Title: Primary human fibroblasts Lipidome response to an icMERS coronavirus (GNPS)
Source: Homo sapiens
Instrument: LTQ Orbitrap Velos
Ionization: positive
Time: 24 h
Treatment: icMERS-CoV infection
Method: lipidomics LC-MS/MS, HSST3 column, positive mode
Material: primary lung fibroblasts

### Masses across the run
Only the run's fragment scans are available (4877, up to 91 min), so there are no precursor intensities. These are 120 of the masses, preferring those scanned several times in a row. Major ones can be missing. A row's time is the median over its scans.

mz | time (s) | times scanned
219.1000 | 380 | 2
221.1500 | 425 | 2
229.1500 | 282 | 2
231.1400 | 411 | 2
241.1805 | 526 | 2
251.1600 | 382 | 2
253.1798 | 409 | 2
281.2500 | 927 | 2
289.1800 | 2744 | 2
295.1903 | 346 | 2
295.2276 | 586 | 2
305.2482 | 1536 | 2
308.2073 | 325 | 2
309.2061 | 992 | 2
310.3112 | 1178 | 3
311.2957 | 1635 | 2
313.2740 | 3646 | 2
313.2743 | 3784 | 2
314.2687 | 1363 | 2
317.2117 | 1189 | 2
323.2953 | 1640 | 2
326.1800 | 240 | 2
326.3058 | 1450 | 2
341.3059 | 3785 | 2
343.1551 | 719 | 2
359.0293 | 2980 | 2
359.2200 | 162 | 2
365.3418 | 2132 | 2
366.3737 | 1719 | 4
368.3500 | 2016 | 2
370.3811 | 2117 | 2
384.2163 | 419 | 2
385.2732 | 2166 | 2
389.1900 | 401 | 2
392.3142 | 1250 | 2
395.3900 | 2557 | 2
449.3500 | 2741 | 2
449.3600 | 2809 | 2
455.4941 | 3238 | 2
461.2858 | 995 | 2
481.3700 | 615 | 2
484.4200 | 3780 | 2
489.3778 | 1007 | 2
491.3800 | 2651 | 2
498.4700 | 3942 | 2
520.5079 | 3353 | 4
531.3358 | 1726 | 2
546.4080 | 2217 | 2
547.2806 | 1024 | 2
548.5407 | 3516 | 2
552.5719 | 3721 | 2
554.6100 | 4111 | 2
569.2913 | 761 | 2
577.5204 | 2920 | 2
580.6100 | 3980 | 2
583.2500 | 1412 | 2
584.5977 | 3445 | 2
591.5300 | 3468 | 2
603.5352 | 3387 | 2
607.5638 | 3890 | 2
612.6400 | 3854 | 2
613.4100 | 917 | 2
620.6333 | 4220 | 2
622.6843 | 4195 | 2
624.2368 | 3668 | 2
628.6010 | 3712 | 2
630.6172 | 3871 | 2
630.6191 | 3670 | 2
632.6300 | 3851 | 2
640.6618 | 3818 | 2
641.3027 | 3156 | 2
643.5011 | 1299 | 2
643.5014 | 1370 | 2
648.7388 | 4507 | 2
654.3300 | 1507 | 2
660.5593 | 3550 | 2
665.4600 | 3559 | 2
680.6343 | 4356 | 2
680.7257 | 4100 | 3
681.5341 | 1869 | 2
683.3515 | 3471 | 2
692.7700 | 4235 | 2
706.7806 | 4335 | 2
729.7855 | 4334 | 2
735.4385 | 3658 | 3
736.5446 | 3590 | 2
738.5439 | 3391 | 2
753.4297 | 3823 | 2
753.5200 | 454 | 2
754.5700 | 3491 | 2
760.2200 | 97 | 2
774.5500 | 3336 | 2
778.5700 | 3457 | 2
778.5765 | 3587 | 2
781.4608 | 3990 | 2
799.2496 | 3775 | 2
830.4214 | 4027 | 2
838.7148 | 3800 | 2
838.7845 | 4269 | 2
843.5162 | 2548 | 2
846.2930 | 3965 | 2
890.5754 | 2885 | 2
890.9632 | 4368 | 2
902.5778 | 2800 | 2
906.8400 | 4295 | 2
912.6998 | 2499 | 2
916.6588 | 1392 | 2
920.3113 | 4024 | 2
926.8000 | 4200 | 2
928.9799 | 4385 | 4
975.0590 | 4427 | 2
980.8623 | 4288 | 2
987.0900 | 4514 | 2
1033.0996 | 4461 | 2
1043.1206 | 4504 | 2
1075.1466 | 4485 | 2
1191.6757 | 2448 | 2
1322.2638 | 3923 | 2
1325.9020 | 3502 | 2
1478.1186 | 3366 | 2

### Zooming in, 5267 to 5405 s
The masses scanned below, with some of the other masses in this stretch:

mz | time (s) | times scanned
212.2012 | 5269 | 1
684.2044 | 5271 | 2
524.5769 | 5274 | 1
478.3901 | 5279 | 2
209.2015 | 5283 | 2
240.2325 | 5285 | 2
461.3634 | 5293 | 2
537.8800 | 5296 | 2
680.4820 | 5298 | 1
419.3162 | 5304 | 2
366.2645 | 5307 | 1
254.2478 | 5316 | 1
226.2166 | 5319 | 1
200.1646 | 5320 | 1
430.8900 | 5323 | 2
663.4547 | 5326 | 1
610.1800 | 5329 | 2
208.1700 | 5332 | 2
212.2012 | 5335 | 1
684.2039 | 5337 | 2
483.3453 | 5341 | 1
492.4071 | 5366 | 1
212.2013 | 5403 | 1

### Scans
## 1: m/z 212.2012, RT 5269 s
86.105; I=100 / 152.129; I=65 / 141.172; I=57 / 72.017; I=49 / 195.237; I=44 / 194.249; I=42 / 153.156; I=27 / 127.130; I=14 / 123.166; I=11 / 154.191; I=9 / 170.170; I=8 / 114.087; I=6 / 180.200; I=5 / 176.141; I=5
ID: Tentative composition C13H26NO+. Much of the strong signal is not assigned to this ion.

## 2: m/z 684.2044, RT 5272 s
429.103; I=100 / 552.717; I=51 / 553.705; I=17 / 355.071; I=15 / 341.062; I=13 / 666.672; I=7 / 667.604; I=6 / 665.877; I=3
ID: Reads as siloxane background ion. A better scan would help confirm this.

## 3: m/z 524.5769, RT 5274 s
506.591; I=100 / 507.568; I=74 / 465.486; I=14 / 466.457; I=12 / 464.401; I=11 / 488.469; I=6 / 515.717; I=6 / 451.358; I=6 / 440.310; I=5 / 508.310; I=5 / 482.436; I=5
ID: Tentative composition C35H74NO+. A better scan would help confirm this.

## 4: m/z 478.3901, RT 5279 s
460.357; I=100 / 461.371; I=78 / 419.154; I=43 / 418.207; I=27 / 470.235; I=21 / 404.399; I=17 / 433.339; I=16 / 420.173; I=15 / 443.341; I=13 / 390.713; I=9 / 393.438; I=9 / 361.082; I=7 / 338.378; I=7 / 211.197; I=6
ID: Tentative composition C29H52NO4+.

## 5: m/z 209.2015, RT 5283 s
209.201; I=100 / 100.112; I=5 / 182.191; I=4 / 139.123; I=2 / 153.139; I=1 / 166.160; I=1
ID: Likely formula C13H24N2 ([M+H]+, ion C13H25N2+).
Fragment ions: m/z 100.112 C6H14N+; m/z 139.123 C8H15N2+; m/z 153.139 C9H17N2+; m/z 166.160 C11H20N+; m/z 182.191 C12H24N+; m/z 209.201 C13H25N2+ (precursor)

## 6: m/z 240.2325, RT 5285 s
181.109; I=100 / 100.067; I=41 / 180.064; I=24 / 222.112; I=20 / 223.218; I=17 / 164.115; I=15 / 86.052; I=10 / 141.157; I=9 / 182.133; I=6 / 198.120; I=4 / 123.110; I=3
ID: Tentative composition C15H30NO+. A better scan would help confirm this. Much of the strong signal is not assigned to this ion.

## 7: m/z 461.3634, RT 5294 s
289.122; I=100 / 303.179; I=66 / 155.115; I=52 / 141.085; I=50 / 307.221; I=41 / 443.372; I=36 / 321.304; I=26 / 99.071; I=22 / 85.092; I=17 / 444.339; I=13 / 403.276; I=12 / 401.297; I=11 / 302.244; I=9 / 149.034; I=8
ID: Tentative composition C29H49O4+. A better scan would help confirm this. Much of the strong signal is not assigned to this ion.

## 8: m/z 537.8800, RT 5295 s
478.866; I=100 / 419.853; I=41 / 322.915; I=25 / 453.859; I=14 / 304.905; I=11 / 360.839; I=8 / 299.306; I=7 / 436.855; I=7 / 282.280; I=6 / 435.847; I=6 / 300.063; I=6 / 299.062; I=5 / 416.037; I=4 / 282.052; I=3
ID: Reads as inorganic or metal-containing ion.

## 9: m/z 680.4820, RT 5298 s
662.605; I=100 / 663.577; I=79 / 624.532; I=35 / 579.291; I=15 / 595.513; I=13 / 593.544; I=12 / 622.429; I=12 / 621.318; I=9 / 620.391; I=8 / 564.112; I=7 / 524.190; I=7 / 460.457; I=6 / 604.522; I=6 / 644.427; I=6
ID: Tentative composition C42H67NO4P+. Another ion of the same compound would help confirm this. Much of the strong signal is not assigned to this ion.

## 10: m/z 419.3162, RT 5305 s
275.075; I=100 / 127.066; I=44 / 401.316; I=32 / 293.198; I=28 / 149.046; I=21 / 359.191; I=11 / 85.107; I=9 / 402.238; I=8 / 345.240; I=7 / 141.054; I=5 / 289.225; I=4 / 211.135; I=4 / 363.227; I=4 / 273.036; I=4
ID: Tentative composition C26H43O4+. A better scan would help confirm this. Much of the strong signal is not assigned to this ion.

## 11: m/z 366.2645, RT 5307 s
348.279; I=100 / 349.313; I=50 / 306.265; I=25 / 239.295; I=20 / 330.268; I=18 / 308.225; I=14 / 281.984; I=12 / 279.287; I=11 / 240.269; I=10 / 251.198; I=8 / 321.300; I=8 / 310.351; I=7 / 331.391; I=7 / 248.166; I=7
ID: Tentative composition C21H36NO4+. A better scan would help confirm this. Much of the strong signal is not assigned to this ion.

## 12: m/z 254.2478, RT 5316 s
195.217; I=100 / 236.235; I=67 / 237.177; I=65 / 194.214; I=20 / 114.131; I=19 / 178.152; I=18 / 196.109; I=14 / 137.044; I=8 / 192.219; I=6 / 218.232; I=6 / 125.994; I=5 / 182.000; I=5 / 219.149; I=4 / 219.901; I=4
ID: Tentative composition C16H32NO+. Much of the strong signal is not assigned to this ion.

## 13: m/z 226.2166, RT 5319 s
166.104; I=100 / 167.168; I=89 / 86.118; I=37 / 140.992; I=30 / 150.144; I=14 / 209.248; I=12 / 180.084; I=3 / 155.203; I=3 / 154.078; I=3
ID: Tentative composition C14H28NO+. A better scan would help confirm this. Much of the strong signal is not assigned to this ion.

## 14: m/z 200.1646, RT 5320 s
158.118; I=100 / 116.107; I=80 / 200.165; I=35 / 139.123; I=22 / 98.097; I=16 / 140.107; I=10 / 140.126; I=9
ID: Likely formula C11H21NO2 ([M+H]+, ion C11H22NO2+).
Fragment ions: m/z 98.097 C6H12N+; m/z 116.107 C6H14NO+; m/z 140.107 C8H14NO+; m/z 158.118 C8H16NO2+; m/z 200.165 C11H22NO2+ (precursor)

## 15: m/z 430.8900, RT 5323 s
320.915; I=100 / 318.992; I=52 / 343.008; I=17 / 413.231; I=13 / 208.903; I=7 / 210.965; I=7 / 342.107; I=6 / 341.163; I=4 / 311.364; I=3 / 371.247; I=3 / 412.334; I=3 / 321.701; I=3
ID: Reads as inorganic or metal-containing ion. A better scan would help confirm this.

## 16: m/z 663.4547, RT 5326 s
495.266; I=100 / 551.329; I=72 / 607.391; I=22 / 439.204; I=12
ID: [M+H]+ of C42H63O4P; probably Tris(2,4-di-tert-butylphenyl)phosphate, CC(C)(C)c1ccc(OP(=O)(Oc2ccc(C(C)(C)C)cc2C(C)(C)C)Oc2ccc(C(C)(C)C)cc2C(C)(C)C)c(C(C)(C)C)c1 or a near isomer. Likely class: Organic phosphoric acids and derivatives.
Fragment ions: m/z 439.204 C26H32O4P+; m/z 495.266 C30H40O4P+; m/z 551.329 C34H48O4P+; m/z 607.391 C38H56O4P+
Structure candidates for C42H63O4P [M+H]+, most likely first: 0.49 Tris(2,4-di-tert-butylphenyl)phosphate, CC(C)(C)c1ccc(OP(=O)(Oc2ccc(C(C)(C)C)cc2C(C)(C)C)Oc2ccc(C(C)(C)C)cc2C(C)(C)C)c(C(C)(C)C)c1; 0.04 tris(3,5-ditert-butylphenyl) phosphate, CC(C)(C)c1cc(OP(=O)(Oc2cc(C(C)(C)C)cc(C(C)(C)C)c2)Oc2cc(C(C)(C)C)cc(C(C)(C)C)c2)cc(C(C)(C)C)c1; 0.47 something else

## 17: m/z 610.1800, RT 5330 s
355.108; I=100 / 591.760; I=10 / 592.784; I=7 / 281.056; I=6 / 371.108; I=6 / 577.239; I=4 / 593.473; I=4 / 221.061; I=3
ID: Reads as siloxane background ion. A better scan would help confirm this.

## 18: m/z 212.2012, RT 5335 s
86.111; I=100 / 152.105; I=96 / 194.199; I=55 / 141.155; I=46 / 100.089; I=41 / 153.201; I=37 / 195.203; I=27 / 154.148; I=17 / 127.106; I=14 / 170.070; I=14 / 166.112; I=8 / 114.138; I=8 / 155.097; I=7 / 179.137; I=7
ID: Tentative composition C13H26NO+. Much of the strong signal is not assigned to this ion.

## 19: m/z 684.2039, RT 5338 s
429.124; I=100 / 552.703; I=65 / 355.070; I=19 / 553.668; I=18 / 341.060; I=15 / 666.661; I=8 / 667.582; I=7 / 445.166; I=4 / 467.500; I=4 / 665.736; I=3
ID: Reads as siloxane background ion. A better scan would help confirm this.

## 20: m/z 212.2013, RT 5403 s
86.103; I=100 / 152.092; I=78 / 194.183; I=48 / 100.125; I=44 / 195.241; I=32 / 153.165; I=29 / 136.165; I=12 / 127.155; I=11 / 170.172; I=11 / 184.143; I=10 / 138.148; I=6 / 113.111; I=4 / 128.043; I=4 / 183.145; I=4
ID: Tentative composition C13H26NO+. Much of the strong signal is not assigned to this ion.

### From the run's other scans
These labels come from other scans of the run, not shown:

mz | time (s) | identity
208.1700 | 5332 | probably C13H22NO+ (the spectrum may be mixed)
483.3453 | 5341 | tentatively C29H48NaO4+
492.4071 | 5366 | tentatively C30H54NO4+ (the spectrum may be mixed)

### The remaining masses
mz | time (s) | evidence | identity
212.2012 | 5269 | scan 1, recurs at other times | tentatively C13H26NO+ (the spectrum may be mixed) (perhaps background, or a peak's tail)
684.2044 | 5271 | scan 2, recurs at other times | probably a siloxane background ion (perhaps background, or a peak's tail)
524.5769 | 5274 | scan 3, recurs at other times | tentatively C35H74NO+ (perhaps background, or a peak's tail)
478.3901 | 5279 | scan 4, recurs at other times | tentatively C29H52NO4+ (perhaps background, or a peak's tail)
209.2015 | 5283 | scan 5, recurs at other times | probably C13H24N2 [M+H]+ (perhaps background, or a peak's tail)
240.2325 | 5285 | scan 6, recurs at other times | tentatively C15H30NO+ (the spectrum may be mixed) (perhaps background, or a peak's tail)
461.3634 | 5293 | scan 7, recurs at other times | tentatively C29H49O4+ (the spectrum may be mixed) (perhaps background, or a peak's tail)
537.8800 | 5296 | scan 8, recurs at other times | probably an inorganic or metal-containing ion (perhaps background, or a peak's tail)
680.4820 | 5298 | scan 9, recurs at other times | tentatively C42H67NO4P+ (the spectrum may be mixed) (perhaps background, or a peak's tail)
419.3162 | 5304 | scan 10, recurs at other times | tentatively C26H43O4+ (the spectrum may be mixed) (perhaps background, or a peak's tail)
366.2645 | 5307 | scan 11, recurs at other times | tentatively C21H36NO4+ (the spectrum may be mixed) (perhaps background, or a peak's tail)
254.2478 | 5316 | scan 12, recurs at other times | tentatively C16H32NO+ (the spectrum may be mixed) (perhaps background, or a peak's tail)
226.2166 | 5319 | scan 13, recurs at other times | tentatively C14H28NO+ (the spectrum may be mixed) (perhaps background, or a peak's tail)
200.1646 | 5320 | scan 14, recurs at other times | probably C11H21NO2 [M+H]+ (perhaps background, or a peak's tail)
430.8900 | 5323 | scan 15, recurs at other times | probably an inorganic or metal-containing ion (perhaps background, or a peak's tail)
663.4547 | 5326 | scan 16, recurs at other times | likely Tris(2,4-di-tert-butylphenyl)phosphate or an isomer, C42H63O4P [M+H]+, usually a lab contaminant (perhaps background, or a peak's tail)
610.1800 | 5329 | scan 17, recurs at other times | probably a siloxane background ion (perhaps background, or a peak's tail)
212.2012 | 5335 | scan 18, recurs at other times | tentatively C13H26NO+ (the spectrum may be mixed) (perhaps background, or a peak's tail)
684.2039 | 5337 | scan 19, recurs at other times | probably a siloxane background ion (perhaps background, or a peak's tail)
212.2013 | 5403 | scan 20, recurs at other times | tentatively C13H26NO+ (the spectrum may be mixed) (perhaps background, or a peak's tail)